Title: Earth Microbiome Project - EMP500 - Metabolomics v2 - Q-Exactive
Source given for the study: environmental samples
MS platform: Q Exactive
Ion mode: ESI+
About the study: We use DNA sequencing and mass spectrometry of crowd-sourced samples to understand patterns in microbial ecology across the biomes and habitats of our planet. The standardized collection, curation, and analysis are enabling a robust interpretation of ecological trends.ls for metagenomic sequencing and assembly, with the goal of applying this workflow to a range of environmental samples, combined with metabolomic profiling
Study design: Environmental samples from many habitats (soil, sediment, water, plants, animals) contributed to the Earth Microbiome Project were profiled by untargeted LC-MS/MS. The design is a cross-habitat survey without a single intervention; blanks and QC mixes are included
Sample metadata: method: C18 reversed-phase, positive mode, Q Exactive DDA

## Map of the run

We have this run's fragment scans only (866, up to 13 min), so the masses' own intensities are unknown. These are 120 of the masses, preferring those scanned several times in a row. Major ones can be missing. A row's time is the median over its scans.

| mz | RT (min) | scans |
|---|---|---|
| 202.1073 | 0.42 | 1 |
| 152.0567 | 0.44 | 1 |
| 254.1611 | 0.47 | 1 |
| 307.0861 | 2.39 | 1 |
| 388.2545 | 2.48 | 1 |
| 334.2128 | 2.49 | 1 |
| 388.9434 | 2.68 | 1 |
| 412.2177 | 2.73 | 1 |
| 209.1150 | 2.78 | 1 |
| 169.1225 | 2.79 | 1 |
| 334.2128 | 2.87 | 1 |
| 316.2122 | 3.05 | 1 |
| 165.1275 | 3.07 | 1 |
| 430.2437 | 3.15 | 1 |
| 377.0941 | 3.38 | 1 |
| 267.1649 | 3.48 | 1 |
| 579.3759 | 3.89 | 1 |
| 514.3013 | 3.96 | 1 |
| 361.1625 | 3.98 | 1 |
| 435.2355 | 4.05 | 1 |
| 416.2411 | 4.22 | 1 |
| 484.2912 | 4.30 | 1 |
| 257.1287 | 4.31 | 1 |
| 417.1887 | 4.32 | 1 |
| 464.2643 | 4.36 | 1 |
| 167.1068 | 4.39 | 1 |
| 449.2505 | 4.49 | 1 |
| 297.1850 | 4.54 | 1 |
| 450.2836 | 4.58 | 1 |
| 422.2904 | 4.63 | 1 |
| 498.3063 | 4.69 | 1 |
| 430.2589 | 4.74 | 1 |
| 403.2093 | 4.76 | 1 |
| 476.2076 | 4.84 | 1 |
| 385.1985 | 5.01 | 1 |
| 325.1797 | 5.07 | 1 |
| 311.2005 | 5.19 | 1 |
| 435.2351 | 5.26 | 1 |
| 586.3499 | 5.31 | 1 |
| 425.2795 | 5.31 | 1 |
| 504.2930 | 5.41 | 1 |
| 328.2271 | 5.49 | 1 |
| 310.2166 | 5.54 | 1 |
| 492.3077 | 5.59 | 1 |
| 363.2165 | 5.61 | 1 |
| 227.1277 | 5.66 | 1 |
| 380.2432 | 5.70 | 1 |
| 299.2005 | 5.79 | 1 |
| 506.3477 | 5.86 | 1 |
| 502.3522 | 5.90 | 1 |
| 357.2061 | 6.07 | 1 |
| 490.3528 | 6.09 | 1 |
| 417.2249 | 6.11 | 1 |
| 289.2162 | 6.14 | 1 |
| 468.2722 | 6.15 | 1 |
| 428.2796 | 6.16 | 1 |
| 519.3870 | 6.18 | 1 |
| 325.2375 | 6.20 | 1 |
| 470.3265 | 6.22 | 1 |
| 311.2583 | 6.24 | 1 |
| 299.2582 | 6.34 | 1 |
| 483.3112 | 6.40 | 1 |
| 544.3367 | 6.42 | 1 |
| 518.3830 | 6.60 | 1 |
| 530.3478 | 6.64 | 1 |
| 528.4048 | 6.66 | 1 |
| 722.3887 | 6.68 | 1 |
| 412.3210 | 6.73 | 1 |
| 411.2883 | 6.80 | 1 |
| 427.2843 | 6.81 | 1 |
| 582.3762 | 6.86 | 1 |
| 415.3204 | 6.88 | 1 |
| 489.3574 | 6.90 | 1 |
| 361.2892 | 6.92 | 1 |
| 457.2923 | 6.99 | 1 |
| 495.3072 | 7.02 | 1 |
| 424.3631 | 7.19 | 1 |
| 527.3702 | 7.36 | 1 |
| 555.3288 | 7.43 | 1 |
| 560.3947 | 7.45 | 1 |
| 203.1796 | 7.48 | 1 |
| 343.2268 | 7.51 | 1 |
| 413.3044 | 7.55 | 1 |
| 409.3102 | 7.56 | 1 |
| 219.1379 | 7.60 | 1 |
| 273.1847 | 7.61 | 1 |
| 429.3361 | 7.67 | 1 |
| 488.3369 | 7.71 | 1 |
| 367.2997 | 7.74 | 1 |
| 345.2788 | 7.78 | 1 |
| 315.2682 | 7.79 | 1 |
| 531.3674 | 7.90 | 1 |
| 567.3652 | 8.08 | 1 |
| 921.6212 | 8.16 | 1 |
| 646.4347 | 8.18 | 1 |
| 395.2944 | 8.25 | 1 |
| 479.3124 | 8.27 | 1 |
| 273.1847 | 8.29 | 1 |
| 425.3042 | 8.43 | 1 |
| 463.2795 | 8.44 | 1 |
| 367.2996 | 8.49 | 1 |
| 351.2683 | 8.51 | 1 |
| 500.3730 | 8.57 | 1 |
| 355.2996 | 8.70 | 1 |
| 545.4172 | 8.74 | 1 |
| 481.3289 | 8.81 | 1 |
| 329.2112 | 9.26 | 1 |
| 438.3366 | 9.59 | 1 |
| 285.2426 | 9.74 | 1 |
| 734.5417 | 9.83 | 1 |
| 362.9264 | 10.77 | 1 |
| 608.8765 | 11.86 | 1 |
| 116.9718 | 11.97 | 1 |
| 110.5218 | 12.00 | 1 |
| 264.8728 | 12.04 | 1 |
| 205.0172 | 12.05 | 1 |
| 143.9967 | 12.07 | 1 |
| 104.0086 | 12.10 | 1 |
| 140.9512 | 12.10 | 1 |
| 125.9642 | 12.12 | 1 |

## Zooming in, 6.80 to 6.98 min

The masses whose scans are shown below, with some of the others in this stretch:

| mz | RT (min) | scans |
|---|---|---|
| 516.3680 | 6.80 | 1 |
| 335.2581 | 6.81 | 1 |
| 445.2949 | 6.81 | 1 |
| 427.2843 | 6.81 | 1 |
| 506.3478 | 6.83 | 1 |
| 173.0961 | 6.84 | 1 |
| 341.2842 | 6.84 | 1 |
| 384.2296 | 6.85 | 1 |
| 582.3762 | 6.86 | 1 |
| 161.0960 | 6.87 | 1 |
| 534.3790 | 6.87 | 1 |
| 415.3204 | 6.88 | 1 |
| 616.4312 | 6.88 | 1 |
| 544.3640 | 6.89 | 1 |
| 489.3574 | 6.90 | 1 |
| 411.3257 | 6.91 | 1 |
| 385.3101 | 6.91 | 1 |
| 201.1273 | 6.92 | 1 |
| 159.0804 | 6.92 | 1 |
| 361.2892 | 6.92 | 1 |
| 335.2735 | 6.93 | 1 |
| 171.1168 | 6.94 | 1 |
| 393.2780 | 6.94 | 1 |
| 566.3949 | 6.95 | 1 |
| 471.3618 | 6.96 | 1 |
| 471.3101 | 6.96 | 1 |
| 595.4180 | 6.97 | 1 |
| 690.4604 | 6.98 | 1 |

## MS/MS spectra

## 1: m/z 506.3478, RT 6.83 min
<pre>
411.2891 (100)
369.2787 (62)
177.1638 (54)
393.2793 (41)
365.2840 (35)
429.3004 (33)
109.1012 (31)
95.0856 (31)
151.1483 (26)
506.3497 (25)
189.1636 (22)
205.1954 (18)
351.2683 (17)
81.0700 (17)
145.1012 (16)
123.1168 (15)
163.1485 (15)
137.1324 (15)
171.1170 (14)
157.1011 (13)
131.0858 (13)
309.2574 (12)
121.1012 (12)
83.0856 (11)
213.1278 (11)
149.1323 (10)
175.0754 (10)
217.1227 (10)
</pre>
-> The ion is C29H48NO6+. Confidence 1.00.
Peak assignments:
81.0700 C6H9+
83.0856 C6H11+
95.0856 C7H11+
109.1012 C8H13+
123.1168 C9H15+
131.0858 C10H11+
137.1324 C10H17+
145.1012 C11H13+
149.1323 C11H17+
151.1483 C11H19+
157.1011 C12H13+
163.1485 C12H19+
171.1170 C13H15+
175.0754 C11H11O2+
177.1638 C13H21+
189.1636 C14H21+
205.1954 C15H25+
213.1278 C15H17O+
217.1227 C14H17O2+
309.2574 C23H33+
365.2840 C26H37O+
369.2787 C25H37O2+
393.2793 C27H37O2+
411.2891 C27H39O3+
429.3004 C27H41O4+ loss of C2H7NO2
506.3497 C29H48NO6+ (precursor)

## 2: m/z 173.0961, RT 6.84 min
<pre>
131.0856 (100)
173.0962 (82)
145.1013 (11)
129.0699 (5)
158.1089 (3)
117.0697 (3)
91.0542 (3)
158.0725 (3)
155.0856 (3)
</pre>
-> The ion is C12H13O+. Confidence 1.00.
Peak assignments:
129.0699 C10H9+ loss of C2H4O
131.0856 C10H11+ loss of C2H2O
145.1013 C11H13+ loss of CO
173.0962 C12H13O+ (precursor)

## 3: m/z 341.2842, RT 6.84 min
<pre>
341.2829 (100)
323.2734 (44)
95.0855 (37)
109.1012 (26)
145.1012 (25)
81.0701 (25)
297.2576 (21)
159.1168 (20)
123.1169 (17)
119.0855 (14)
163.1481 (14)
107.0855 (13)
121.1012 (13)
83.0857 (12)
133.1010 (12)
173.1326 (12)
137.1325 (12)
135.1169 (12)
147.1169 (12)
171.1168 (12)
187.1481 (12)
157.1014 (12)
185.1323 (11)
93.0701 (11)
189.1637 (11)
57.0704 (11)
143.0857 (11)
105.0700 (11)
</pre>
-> The ion is C24H37O+. Confidence 1.00. Likely class: Steroids and steroid derivatives.
Peak assignments:
57.0704 C4H9+
81.0701 C6H9+
83.0857 C6H11+
93.0701 C7H9+
95.0855 C7H11+
105.0700 C8H9+
107.0855 C8H11+
109.1012 C8H13+
119.0855 C9H11+
123.1169 C9H15+
135.1169 C10H15+
137.1325 C10H17+
143.0857 C11H11+
145.1012 C11H13+
147.1169 C11H15+
157.1014 C12H13+
159.1168 C12H15+
163.1481 C12H19+
171.1168 C13H15+
173.1326 C13H17+
185.1323 C14H17+
187.1481 C14H19+
189.1637 C14H21+
297.2576 C22H33+ loss of C2H4O
323.2734 C24H35+ loss of H2O
341.2829 C24H37O+ (precursor)

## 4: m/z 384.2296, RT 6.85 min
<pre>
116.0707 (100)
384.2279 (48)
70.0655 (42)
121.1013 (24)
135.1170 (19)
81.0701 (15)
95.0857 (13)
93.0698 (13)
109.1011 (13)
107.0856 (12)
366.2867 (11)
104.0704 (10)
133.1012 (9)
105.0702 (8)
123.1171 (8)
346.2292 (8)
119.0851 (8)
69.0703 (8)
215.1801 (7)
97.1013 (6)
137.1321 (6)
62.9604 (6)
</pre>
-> Small ions: 137.1321 C10H17+, 135.1170 C10H15+, 123.1171 C9H15+, 119.0851 C9H11+, 116.0707 C5H10NO2+, 109.1011 C8H13+, 107.0856 C8H11+, 105.0702 C8H9+, 104.0704 C4H10NO2+, 97.1013 C7H13+, 95.0857 C7H11+, 93.0698 C7H9+, 81.0701 C6H9+, 70.0655 C4H8N+, 69.0703 C5H9+. Possible markers: 70.0655 (proline immonium). Formula candidates: C20H35NO4P+ 0.25.

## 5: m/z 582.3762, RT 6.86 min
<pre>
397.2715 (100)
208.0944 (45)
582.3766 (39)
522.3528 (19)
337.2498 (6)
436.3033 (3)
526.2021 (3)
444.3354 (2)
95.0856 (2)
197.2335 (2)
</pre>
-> Best ion formula, uncertain: C28H57NO9P+. This scan alone may not settle the call. Confidence 0.69.
Peak assignments:
337.2498 C17H38O4P+
397.2715 C19H42O6P+
582.3766 C28H57NO9P+ (precursor)

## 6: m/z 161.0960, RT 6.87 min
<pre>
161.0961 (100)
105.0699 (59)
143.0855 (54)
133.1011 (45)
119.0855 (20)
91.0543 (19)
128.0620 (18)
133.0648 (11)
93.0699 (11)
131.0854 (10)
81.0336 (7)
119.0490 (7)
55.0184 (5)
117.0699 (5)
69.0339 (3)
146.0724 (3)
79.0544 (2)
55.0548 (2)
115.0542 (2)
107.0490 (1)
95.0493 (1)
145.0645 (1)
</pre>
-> The ion is C11H13O+. Confidence 1.00.
Peak assignments:
55.0184 C3H3O+
55.0548 C4H7+
69.0339 C4H5O+ loss of C7H8
79.0544 C6H7+ loss of C5H6O
81.0336 C5H5O+ loss of C6H8
91.0543 C7H7+ loss of C4H6O
93.0699 C7H9+ loss of C4H4O
105.0699 C8H9+ loss of C3H4O
117.0699 C9H9+ loss of C2H4O
119.0490 C8H7O+ loss of C3H6
119.0855 C9H11+ loss of C2H2O
128.0620 C10H8+•
131.0854 C10H11+ loss of CH2O
133.0648 C9H9O+ loss of C2H4
143.0855 C11H11+ loss of H2O
161.0961 C11H13O+ (precursor)

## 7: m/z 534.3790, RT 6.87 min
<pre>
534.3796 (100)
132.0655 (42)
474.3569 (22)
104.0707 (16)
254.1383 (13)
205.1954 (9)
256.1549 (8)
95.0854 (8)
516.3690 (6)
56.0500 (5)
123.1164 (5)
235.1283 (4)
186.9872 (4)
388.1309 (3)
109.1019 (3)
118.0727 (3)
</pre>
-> Best ion formula, uncertain: C31H52NO6+. Confidence 0.78.
Peak assignments:
56.0500 C3H6N+
95.0854 C7H11+
104.0707 C4H10NO2+
109.1019 C8H13+
123.1164 C9H15+
132.0655 C5H10NO3+
205.1954 C15H25+
254.1383 C13H20NO4+
256.1549 C13H22NO4+
474.3569 C29H48NO4+ loss of C2H4O2
516.3690 C31H50NO5+ loss of H2O
534.3796 C31H52NO6+ (precursor)

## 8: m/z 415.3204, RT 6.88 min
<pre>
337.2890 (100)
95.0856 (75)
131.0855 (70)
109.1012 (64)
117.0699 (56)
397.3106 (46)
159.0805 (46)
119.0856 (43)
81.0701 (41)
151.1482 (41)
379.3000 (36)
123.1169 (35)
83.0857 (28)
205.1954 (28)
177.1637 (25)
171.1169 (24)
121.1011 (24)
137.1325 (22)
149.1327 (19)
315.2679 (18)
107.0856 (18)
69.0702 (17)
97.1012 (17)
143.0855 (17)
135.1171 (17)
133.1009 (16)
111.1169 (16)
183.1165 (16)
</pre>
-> The ion is C27H43O3+. Confidence 1.00.
Peak assignments:
69.0702 C5H9+
81.0701 C6H9+
83.0857 C6H11+
95.0856 C7H11+
97.1012 C7H13+
107.0856 C8H11+
109.1012 C8H13+
111.1169 C8H15+
117.0699 C9H9+
119.0856 C9H11+
123.1169 C9H15+
131.0855 C10H11+
135.1171 C10H15+
137.1325 C10H17+
143.0855 C11H11+
149.1327 C11H17+
151.1482 C11H19+
159.0805 C11H11O+
171.1169 C13H15+
177.1637 C13H21+
183.1165 C14H15+
205.1954 C15H25+
315.2679 C22H35O+
337.2890 C25H37+ loss of C2H6O3
379.3000 C27H39O+ loss of 2 H2O
397.3106 C27H41O2+ loss of H2O

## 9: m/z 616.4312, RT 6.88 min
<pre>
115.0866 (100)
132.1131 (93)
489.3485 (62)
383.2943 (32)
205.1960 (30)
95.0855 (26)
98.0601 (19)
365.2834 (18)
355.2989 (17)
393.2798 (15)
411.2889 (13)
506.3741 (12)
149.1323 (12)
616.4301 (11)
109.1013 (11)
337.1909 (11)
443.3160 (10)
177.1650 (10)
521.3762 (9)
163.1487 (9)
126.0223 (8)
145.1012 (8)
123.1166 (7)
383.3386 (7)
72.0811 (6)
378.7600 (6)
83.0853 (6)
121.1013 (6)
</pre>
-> Small ions: 163.1487 C12H19+, 149.1323 C11H17+, 145.1012 C11H13+, 132.1131 C5H14N3O+, 123.1166 C9H15+, 115.0866 C5H11N2O+, 109.1013 C8H13+, 98.0601 C5H8NO+, 95.0855 C7H11+, 83.0853 C6H11+, 72.0811 C4H10N+.

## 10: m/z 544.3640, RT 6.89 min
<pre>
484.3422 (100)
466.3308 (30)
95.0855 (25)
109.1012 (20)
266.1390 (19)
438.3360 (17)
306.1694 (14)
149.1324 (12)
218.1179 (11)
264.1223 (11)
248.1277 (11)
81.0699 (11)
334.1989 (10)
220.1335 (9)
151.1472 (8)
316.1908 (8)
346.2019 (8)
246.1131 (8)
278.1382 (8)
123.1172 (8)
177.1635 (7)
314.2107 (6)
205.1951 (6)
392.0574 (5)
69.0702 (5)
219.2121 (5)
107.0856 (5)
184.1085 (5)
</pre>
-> C32H50NO6+; most likely C32H49NO6 as [M+H]+. No structure assigned. Confidence 0.95.
Peak assignments:
69.0702 C5H9+
81.0699 C6H9+
95.0855 C7H11+
107.0856 C8H11+
109.1012 C8H13+
123.1172 C9H15+
149.1324 C11H17+
151.1472 C11H19+
177.1635 C13H21+
205.1951 C15H25+
218.1179 C13H16NO2+
220.1335 C13H18NO2+
246.1131 C14H16NO3+
248.1277 C14H18NO3+
264.1223 C14H18NO4+
266.1390 C14H20NO4+
278.1382 C15H20NO4+
306.1694 C17H24NO4+
314.2107 C20H28NO2+
316.1908 C19H26NO3+
346.2019 C20H28NO4+
438.3360 C29H44NO2+
466.3308 C30H44NO3+ loss of C2H6O3
484.3422 C30H46NO4+ loss of C2H4O2

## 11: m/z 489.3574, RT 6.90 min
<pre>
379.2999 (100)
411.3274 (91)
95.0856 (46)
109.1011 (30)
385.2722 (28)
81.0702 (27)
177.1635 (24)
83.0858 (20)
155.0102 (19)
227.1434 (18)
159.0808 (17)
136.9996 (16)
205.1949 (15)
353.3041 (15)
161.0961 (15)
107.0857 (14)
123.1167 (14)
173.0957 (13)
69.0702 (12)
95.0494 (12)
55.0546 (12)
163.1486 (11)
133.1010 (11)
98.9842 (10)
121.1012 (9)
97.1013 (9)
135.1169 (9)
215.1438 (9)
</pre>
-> The ion is C30H49O5+. Confidence 1.00.
Peak assignments:
55.0546 C4H7+
69.0702 C5H9+
81.0702 C6H9+
83.0858 C6H11+
95.0494 C6H7O+
95.0856 C7H11+
97.1013 C7H13+
107.0857 C8H11+
109.1011 C8H13+
123.1167 C9H15+
135.1169 C10H15+
159.0808 C11H11O+
161.0961 C11H13O+
163.1486 C12H19+
173.0957 C12H13O+
177.1635 C13H21+
205.1949 C15H25+
215.1438 C15H19O+
227.1434 C16H19O+
353.3041 C22H41O3+
379.2999 C27H39O+
385.2722 C25H37O3+
411.3274 C28H43O2+ loss of C2H6O3

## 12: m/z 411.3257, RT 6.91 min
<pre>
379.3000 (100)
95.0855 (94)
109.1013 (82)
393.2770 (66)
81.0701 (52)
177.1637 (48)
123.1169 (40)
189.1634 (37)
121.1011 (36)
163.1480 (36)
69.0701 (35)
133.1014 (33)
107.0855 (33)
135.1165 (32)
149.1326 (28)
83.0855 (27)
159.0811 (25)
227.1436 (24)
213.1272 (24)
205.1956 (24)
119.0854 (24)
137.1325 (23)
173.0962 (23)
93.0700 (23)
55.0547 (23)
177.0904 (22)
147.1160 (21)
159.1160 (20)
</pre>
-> The ion is C28H43O2+. Confidence 0.99.
Peak assignments:
55.0547 C4H7+
69.0701 C5H9+
81.0701 C6H9+
83.0855 C6H11+
93.0700 C7H9+
95.0855 C7H11+
107.0855 C8H11+
109.1013 C8H13+
119.0854 C9H11+
123.1169 C9H15+
135.1165 C10H15+
137.1325 C10H17+
147.1160 C11H15+
149.1326 C11H17+
159.0811 C11H11O+
159.1160 C12H15+
163.1480 C12H19+
173.0962 C12H13O+
177.0904 C11H13O2+
177.1637 C13H21+
189.1634 C14H21+
205.1956 C15H25+
213.1272 C15H17O+
227.1436 C16H19O+
379.3000 C27H39O+ loss of CH4O

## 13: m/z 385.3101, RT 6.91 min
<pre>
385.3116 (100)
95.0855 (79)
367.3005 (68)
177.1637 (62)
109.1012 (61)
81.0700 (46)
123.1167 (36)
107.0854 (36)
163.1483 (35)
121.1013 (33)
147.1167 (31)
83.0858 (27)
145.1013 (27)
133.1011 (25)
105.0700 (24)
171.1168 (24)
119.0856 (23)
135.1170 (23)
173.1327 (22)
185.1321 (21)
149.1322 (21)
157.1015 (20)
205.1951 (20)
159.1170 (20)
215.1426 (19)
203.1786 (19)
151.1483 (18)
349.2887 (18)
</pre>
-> The ion is C26H41O2+. Confidence 1.00.
Peak assignments:
81.0700 C6H9+
83.0858 C6H11+
95.0855 C7H11+
105.0700 C8H9+
107.0854 C8H11+
109.1012 C8H13+
119.0856 C9H11+
123.1167 C9H15+
135.1170 C10H15+
145.1013 C11H13+
147.1167 C11H15+
149.1322 C11H17+
151.1483 C11H19+
157.1015 C12H13+
159.1170 C12H15+
163.1483 C12H19+
171.1168 C13H15+
173.1327 C13H17+
177.1637 C13H21+
185.1321 C14H17+
203.1786 C15H23+
205.1951 C15H25+
215.1426 C15H19O+
349.2887 C26H37+ loss of 2 H2O
367.3005 C26H39O+ loss of H2O
385.3116 C26H41O2+ (precursor)

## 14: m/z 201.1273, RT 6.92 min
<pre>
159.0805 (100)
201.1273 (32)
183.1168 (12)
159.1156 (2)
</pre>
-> The ion is C14H17O+. Confidence 0.99.
Peak assignments:
159.0805 C11H11O+ loss of C3H6
183.1168 C14H15+ loss of H2O
201.1273 C14H17O+ (precursor)

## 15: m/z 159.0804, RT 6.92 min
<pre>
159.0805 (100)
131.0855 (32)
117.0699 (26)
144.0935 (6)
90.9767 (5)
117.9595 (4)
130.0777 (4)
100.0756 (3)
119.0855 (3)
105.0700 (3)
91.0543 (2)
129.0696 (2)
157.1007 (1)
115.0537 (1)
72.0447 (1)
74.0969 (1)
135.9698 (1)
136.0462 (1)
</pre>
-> The ion is C11H11O+. Confidence 0.99.
Peak assignments:
91.0543 C7H7+ loss of C4H4O
105.0700 C8H9+ loss of C3H2O
117.0699 C9H9+ loss of C2H2O
129.0696 C10H9+ loss of CH2O
130.0777 C10H10+•
131.0855 C10H11+ loss of CO
159.0805 C11H11O+ (precursor)

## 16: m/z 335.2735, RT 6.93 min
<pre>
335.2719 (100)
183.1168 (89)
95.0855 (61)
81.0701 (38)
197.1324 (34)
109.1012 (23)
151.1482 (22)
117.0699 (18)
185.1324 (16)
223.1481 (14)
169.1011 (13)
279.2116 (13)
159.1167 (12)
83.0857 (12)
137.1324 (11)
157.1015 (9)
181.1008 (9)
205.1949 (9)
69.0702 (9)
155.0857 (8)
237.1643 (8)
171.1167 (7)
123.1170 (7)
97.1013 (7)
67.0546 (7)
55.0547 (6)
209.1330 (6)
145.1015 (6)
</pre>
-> Best ion formula, uncertain: C25H35+. Confidence 0.56.
Peak assignments:
55.0547 C4H7+
67.0546 C5H7+
69.0702 C5H9+
81.0701 C6H9+
83.0857 C6H11+
95.0855 C7H11+
97.1013 C7H13+
109.1012 C8H13+
117.0699 C9H9+
123.1170 C9H15+
137.1324 C10H17+
145.1015 C11H13+
151.1482 C11H19+
155.0857 C12H11+
157.1015 C12H13+
159.1167 C12H15+
169.1011 C13H13+
171.1167 C13H15+
181.1008 C14H13+
183.1168 C14H15+
185.1324 C14H17+
197.1324 C15H17+
205.1949 C15H25+
209.1330 C16H17+
223.1481 C17H19+
237.1643 C18H21+ loss of C7H14
279.2116 C21H27+ loss of C4H8
335.2719 C25H35+ (precursor)

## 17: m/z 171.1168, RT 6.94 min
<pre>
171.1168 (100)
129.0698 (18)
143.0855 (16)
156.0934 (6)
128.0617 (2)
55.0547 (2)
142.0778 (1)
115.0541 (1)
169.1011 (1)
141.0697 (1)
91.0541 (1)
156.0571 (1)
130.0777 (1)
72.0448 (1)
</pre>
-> The ion is C13H15+. Confidence 0.99.
Peak assignments:
55.0547 C4H7+
115.0541 C9H7+ loss of C4H8
128.0617 C10H8+•
129.0698 C10H9+ loss of C3H6
141.0697 C11H9+ loss of C2H6
143.0855 C11H11+ loss of C2H4
156.0934 C12H12+•
171.1168 C13H15+ (precursor)

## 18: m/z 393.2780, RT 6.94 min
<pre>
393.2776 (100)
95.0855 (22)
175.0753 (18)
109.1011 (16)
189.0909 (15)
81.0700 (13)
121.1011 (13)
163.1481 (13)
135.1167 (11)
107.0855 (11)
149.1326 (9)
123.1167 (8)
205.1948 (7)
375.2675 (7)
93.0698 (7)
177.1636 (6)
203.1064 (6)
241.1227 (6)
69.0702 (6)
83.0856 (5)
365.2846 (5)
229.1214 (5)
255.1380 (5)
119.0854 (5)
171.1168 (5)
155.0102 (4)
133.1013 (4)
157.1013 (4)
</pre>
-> The ion is C27H37O2+. Confidence 0.93.
Peak assignments:
69.0702 C5H9+
81.0700 C6H9+
83.0856 C6H11+
93.0698 C7H9+
95.0855 C7H11+
107.0855 C8H11+
109.1011 C8H13+
119.0854 C9H11+
123.1167 C9H15+
135.1167 C10H15+
149.1326 C11H17+
157.1013 C12H13+
163.1481 C12H19+
171.1168 C13H15+
175.0753 C11H11O2+
177.1636 C13H21+
189.0909 C12H13O2+
203.1064 C13H15O2+
205.1948 C15H25+
229.1214 C15H17O2+
241.1227 C16H17O2+
255.1380 C17H19O2+
365.2846 C26H37O+ loss of CO
375.2675 C27H35O+ loss of H2O
393.2776 C27H37O2+ (precursor)

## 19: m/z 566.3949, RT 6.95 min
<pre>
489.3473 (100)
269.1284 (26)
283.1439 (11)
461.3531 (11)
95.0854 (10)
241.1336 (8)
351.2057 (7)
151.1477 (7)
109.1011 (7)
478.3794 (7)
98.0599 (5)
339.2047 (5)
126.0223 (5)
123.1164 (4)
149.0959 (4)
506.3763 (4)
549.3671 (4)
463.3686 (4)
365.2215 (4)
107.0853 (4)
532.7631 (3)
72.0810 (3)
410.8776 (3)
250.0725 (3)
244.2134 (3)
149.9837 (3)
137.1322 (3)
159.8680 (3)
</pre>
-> Best ion formula, uncertain: C34H52N3O4+. Confidence 0.71.
Peak assignments:
95.0854 C7H11+
98.0599 C5H8NO+
109.1011 C8H13+
123.1164 C9H15+
149.0959 C10H13O+
151.1477 C11H19+
241.1336 C15H17N2O+
269.1284 C16H17N2O2+
283.1439 C17H19N2O2+
351.2057 C22H27N2O2+
461.3531 C31H45N2O+
478.3794 C31H48N3O+ loss of C3H4O3
489.3473 C32H45N2O2+ loss of C2H7NO2

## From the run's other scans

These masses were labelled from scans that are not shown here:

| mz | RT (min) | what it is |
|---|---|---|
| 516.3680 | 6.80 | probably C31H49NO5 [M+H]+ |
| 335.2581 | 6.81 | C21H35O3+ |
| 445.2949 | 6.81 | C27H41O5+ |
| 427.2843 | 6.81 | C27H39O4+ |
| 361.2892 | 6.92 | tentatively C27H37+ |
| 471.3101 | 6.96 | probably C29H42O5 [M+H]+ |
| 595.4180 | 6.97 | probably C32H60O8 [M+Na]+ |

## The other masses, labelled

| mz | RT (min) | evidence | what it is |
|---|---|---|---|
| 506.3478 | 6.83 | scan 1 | C29H48NO6+ |
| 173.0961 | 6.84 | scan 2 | C12H13O+ |
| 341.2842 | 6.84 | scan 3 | C24H37O+ |
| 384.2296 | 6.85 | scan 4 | unknown |
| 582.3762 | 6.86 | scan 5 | tentatively C28H57NO9P+ |
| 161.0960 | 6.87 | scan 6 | C11H13O+ |
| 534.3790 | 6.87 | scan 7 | tentatively C31H52NO6+ |
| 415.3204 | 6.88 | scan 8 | C27H43O3+ |
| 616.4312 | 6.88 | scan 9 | unknown |
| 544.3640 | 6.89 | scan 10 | probably C32H49NO6 [M+H]+ |
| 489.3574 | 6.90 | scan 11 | C30H49O5+ |
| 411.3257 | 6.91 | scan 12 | C28H43O2+ |
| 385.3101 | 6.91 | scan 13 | C26H41O2+ |
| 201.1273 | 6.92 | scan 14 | C14H17O+ |
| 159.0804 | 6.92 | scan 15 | C11H11O+ |
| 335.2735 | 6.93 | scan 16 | tentatively C25H35+ |
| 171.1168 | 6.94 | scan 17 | C13H15+ |
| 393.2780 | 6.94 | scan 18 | C27H37O2+ |
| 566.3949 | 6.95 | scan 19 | tentatively C34H52N3O4+ |
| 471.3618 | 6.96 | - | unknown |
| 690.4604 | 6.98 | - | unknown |